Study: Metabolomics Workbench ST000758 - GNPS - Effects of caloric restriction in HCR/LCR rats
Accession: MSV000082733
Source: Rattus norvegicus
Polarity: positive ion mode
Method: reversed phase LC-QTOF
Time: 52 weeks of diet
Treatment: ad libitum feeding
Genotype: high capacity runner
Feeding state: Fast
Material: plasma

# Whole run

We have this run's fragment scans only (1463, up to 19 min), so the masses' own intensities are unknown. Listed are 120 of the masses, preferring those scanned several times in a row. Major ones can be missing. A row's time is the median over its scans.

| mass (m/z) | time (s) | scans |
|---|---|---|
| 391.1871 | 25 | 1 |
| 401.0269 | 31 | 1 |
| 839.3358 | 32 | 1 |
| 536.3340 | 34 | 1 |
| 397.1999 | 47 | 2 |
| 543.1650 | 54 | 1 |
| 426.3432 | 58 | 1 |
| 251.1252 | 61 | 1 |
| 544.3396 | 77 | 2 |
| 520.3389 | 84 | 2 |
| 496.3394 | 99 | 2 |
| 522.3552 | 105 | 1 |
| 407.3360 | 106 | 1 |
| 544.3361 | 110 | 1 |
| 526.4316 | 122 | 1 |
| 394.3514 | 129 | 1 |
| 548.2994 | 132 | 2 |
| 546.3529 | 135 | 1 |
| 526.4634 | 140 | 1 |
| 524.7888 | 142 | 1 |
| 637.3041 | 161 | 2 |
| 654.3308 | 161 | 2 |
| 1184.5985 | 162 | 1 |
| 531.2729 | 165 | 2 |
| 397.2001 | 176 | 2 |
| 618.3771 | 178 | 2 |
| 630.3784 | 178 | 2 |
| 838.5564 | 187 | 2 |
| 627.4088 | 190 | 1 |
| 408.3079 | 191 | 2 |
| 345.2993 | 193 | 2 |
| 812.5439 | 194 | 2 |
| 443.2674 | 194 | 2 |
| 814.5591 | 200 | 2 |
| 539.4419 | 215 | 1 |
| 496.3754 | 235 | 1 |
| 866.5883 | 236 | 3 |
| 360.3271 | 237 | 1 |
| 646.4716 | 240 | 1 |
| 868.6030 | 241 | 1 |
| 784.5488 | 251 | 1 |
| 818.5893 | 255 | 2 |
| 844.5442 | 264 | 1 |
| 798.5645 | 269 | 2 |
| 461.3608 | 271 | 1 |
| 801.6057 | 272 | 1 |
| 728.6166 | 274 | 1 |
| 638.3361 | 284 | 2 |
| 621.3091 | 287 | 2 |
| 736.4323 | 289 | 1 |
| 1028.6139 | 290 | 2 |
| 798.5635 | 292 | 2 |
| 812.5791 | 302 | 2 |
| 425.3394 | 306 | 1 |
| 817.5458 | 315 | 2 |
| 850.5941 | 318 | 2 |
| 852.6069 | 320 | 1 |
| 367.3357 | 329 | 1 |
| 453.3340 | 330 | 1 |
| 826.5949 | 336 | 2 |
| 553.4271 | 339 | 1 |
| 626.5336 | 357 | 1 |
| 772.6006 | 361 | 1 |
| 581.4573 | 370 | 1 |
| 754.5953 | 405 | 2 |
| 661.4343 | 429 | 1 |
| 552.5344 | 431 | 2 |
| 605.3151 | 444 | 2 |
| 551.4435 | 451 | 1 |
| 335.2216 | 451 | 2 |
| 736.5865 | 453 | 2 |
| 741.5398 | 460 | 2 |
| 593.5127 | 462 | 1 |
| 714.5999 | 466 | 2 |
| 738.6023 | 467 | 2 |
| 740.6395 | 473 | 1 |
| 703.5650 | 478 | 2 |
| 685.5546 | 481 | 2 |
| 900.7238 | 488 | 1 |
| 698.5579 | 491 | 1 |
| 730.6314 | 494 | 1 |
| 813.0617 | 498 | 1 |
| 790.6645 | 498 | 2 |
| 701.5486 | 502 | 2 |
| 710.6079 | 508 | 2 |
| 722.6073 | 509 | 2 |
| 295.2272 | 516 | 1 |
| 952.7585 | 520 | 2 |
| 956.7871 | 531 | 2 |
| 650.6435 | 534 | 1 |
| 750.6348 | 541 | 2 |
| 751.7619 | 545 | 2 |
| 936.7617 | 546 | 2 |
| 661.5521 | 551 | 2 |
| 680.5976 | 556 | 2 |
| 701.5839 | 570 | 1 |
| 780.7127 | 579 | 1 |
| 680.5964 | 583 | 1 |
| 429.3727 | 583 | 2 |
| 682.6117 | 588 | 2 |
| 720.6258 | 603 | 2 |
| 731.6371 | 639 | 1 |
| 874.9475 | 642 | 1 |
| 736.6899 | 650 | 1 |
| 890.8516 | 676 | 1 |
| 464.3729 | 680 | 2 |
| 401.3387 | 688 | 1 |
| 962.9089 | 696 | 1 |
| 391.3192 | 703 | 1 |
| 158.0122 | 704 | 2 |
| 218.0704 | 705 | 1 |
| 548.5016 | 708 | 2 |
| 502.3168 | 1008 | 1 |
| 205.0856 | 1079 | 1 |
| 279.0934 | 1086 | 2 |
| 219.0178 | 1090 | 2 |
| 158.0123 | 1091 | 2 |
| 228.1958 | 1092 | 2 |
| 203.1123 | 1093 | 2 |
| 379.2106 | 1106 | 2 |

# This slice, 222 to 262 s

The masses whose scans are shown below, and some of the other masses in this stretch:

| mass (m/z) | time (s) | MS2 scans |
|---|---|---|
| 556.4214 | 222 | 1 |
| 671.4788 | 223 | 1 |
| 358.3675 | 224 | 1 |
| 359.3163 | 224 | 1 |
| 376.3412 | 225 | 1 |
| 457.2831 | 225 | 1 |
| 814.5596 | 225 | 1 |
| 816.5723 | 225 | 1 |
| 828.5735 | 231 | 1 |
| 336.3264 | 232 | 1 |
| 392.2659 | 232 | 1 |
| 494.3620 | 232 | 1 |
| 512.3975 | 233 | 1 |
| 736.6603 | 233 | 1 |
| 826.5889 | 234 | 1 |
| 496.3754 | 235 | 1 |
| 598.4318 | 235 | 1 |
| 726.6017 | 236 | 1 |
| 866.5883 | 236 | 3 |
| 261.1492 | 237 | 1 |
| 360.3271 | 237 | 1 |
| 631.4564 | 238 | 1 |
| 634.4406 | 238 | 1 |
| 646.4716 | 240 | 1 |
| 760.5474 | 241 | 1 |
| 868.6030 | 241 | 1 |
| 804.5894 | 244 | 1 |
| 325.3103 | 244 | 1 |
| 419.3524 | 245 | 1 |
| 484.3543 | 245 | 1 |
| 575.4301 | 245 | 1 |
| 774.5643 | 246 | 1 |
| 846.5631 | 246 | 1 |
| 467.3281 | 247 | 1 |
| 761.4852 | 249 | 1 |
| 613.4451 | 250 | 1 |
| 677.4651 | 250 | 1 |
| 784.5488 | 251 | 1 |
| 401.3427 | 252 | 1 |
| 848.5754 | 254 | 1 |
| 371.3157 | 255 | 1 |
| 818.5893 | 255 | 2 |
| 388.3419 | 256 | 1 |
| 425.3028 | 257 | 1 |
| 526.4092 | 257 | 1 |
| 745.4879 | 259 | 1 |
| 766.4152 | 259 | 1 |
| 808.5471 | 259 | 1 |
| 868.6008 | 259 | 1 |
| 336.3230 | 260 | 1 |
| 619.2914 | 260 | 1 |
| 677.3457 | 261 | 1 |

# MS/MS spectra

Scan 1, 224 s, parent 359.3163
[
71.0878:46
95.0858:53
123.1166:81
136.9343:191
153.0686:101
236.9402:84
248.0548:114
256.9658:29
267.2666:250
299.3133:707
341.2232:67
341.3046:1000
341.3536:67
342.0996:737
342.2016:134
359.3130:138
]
A weak lead: MG 18:0, C21H42O4, [M+H]+.

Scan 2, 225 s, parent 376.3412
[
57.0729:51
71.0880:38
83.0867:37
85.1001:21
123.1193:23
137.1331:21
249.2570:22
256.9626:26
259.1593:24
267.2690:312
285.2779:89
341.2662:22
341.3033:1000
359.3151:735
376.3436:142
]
Comes out with scan 1, and together they fit one molecule, C21H42O4, as [M+H]+ there and [M+NH4]+ here. That would make the ion C21H46NO4+.

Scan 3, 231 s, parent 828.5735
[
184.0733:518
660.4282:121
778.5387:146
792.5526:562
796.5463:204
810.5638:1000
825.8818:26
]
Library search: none. No formula scored well. Precursor loses H2O to 810.5638, CH4O to 796.5463, 2 H2O to 792.5526.

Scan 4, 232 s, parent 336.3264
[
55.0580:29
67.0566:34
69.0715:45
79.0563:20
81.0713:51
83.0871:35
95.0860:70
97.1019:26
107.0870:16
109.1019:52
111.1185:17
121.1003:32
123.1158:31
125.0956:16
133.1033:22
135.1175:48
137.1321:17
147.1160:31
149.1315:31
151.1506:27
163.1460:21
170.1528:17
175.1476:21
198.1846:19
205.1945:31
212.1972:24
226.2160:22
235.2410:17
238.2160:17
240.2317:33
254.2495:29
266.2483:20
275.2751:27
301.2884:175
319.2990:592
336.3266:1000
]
Ion formula C22H42NO+; adduct and structure open.

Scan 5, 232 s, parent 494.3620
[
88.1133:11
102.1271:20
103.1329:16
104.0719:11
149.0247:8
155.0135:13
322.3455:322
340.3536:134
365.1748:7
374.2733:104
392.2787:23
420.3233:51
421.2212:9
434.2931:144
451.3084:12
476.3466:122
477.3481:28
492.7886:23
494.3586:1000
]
A weak lead: LPE O-20:1, C25H52NO6P, [M+H]+. A better scan would help confirm this.

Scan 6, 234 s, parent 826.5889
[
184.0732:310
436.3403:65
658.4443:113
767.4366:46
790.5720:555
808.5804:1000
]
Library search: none. No formula scored well. Precursor loses H2O to 808.5804, 2 H2O to 790.5720.

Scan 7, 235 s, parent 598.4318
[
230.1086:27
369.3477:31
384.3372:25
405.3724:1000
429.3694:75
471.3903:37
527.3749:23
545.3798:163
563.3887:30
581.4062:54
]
Ion C33H60NO8+, likely [M+NH4]+ of C33H56O8; structure open.
Possible structures for C33H56O8 [M+NH4]+ (probability):
CCCCCCCCCCCCCCCCCCCCCc1cc(O)cc(OC2OC(C(=O)O)C(O)C(O)C2O)c1 (in silico): 21%
something else: 79%

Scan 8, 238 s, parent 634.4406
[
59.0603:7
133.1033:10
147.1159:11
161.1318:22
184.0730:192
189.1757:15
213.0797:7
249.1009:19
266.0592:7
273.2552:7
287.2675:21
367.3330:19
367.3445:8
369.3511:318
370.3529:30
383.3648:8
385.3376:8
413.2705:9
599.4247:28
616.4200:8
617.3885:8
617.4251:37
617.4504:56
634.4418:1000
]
PC 25:1, C33H64NO8P, [M+H]+; phosphatidylcholine by its class-specific fragments. Sum composition; the individual chains are not resolved.

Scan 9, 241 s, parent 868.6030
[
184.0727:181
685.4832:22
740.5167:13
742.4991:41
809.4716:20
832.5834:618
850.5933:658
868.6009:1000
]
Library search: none. No formula scored well. Precursor loses H2O to 850.5933, 2 H2O to 832.5834.

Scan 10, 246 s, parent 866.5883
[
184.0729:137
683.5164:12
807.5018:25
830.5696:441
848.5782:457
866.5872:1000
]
A weak lead: PC 40:6;O2, C48H84NO10P, [M+H]+.

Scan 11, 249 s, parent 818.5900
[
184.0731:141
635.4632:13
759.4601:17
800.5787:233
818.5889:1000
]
Ion C44H85NO10P+, likely [M+H]+ of C44H84NO10P; structure open. A better scan would help confirm this.

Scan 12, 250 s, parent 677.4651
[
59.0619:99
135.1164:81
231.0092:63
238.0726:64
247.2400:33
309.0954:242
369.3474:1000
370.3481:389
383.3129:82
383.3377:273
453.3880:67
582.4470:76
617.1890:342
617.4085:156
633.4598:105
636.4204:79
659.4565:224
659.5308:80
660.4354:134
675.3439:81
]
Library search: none. No formula scored well. Precursor loses H2O to 659.4565. Fragments with one fitting formula: 135.1164 C10H15+.

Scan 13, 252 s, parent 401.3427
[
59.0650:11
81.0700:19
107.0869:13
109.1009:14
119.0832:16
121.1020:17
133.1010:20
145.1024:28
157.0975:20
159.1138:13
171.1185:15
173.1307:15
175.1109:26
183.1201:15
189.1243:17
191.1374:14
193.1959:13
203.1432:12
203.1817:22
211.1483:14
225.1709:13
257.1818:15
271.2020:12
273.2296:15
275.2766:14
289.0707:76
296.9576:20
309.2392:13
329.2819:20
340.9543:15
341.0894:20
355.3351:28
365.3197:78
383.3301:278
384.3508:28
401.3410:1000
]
Ion formula C27H45O2+; adduct and structure open.
Possible structures for C27H44O2 [M+H]+ (probability):
alfacalcidol, C=C1C(=CC=C2CCCC3(C)C2CCC3C(C)CCCC(C)C)CC(O)CC1O: 25%
cholesta-5,7-dien-3beta,25-diol, CC(CCCC(C)(C)O)C1CCC2C3=CC=C4CC(O)CCC4(C)C3CCC21C: 5%
7-Dehydrocholesterol 5,6-oxide, CC(C)CCCC(C)C1CCC2C3=CC4OC45CC(O)CCC5(C)C3CCC21C: 3%
something else: 67%

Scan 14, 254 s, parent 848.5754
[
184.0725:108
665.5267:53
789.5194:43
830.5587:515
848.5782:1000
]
Tentative composition C48H83NO9P+. A better scan would help confirm this.

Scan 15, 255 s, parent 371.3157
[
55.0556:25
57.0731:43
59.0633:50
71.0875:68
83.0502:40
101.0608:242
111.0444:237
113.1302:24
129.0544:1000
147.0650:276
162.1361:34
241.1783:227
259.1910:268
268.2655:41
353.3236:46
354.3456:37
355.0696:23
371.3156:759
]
Di(2-ethylhexyl) adipate, C22H42O4, [M+H]+, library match (level 2). SMILES CCCCC(CC)COC(=O)CCCCC(=O)OCC(CC)CCCC

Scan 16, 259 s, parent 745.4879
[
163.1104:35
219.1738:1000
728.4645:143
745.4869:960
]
Tentatively CC(C)(C)c1cc(Cn2c(=O)n(Cc3cc(C(C)(C)C)c(O)c(C(C)(C)C)c3)c(=O)n(Cc3cc(C(C)(C)C)c(O)c(C(C)(C)C)c3)c2=O)ccc1O (C44H61N3O6, [M+NH4]+).
Possible structures for C44H61N3O6 [M+NH4]+ (probability):
CC(C)(C)c1cc(Cn2c(=O)n(Cc3cc(C(C)(C)C)c(O)c(C(C)(C)C)c3)c(=O)n(Cc3cc(C(C)(C)C)c(O)c(C(C)(C)C)c3)c2=O)ccc1O: 67%
something else: 33%

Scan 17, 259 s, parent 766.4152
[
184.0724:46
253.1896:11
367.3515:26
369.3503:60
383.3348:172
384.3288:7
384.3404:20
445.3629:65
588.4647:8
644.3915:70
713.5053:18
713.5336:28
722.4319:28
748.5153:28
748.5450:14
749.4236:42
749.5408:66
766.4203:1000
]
Comes out with scan 16, and the two masses fit one molecule, C44H61N3O6, as [M+NH4]+ there and [M+K]+ here. The ion is then C44H61KN3O6+.

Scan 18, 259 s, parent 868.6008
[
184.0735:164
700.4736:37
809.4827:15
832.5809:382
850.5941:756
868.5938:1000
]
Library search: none. No formula scored well. Precursor loses H2O to 850.5941, 2 H2O to 832.5809.

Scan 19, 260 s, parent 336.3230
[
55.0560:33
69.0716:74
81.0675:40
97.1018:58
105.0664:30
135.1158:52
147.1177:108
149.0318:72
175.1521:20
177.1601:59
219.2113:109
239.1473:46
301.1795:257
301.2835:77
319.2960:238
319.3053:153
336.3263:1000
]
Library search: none. No formula scored well. Precursor loses NH3 to 319.2960. Fragments with one fitting formula: 97.1018 C7H13+.

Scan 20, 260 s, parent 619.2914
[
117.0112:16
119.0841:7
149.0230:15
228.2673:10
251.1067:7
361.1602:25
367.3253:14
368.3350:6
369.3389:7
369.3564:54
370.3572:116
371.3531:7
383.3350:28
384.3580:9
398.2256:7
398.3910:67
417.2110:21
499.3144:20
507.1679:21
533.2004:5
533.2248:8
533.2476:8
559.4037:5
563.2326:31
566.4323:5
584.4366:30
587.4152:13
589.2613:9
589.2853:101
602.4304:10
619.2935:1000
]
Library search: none. No formula scored well. Precursor loses CH2O to 589.2853, C4H8 to 563.2326.

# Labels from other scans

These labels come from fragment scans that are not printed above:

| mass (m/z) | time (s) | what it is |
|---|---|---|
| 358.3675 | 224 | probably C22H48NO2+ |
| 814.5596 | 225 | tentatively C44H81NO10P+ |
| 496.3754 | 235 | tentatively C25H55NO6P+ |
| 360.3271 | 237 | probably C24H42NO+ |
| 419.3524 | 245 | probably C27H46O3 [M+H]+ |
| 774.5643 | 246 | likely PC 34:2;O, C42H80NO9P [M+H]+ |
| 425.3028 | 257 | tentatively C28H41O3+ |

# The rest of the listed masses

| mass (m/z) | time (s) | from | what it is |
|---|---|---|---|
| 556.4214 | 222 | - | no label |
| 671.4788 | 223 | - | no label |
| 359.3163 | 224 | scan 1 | tentatively MG 18:0, C21H42O4 [M+H]+ |
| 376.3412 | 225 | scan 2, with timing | probably [M+NH4]+ of the molecule that gives 359.3163 (tentatively MG 18:0) |
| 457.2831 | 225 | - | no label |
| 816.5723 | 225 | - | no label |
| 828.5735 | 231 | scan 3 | no label |
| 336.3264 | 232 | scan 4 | C22H42NO+ |
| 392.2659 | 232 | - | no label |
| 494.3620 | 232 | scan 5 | tentatively LPE O-20:1, C25H52NO6P [M+H]+ |
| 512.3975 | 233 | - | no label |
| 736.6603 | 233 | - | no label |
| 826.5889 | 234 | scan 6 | no label |
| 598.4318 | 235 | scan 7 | probably C33H56O8 [M+NH4]+ |
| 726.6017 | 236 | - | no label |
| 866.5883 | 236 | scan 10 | tentatively PC 40:6;O2, C48H84NO10P [M+H]+ |
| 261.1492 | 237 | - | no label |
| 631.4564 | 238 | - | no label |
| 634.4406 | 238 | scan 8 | PC 25:1, C33H64NO8P [M+H]+ |
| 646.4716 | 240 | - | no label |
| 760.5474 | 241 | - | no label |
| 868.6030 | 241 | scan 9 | no label |
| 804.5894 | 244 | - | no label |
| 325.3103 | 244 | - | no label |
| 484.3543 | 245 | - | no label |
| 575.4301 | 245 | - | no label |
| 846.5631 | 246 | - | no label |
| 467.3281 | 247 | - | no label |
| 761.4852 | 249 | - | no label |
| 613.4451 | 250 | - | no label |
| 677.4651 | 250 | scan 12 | no label |
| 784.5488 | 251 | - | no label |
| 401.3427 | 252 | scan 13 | C27H45O2+ |
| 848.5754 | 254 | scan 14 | tentatively C48H83NO9P+ |
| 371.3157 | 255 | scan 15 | putatively Di(2-ethylhexyl) adipate, C22H42O4 [M+H]+, usually a lab contaminant |
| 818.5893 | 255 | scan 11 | probably C44H84NO10P [M+H]+ |
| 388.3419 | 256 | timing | probably [M+NH4]+ of the molecule that gives 371.3157 (putatively Di(2-ethylhexyl) adipate), usually a lab contaminant |
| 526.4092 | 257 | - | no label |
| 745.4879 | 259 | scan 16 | tentatively CC(C)(C)c1cc(Cn2c(=O)n(Cc3cc(C(C)(C)C)c(O)c(C(C)(C)C)c3)c(=O)n(Cc3cc(C(C)(C)C)c(O)c(C(C)(C)C)c3)c2=O)ccc1O, C44H61N3O6 [M+NH4]+, usually a lab contaminant |
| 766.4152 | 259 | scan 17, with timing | probably [M+K]+ of the molecule that gives 745.4879 (C44H61N3O6), usually a lab contaminant |
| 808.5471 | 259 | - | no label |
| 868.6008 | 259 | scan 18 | no label |
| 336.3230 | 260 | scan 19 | no label |
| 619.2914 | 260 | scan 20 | no label |
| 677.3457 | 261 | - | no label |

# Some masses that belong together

- At 224 s, 2 masses probably come from one molecule, tentatively MG 18:0 (C21H42O4): 359.3163 [M+H]+ and 376.3412 [M+NH4]+.
- At 255 s, 2 masses probably come from one molecule, putatively Di(2-ethylhexyl) adipate (C22H42O4), usually a lab contaminant: 371.3157 [M+H]+ and 388.3419 [M+NH4]+.
- At 259 s, 2 masses probably come from one molecule, tentatively CC(C)(C)c1cc(Cn2c(=O)n(Cc3cc(C(C)(C)C)c(O)c(C(C)(C)C)c3)c(=O)n(Cc3cc(C(C)(C)C)c(O)c(C(C)(C)C)c3)c2=O)ccc1O (C44H61N3O6), usually a lab contaminant: 745.4879 [M+NH4]+ and 766.4152 [M+K]+.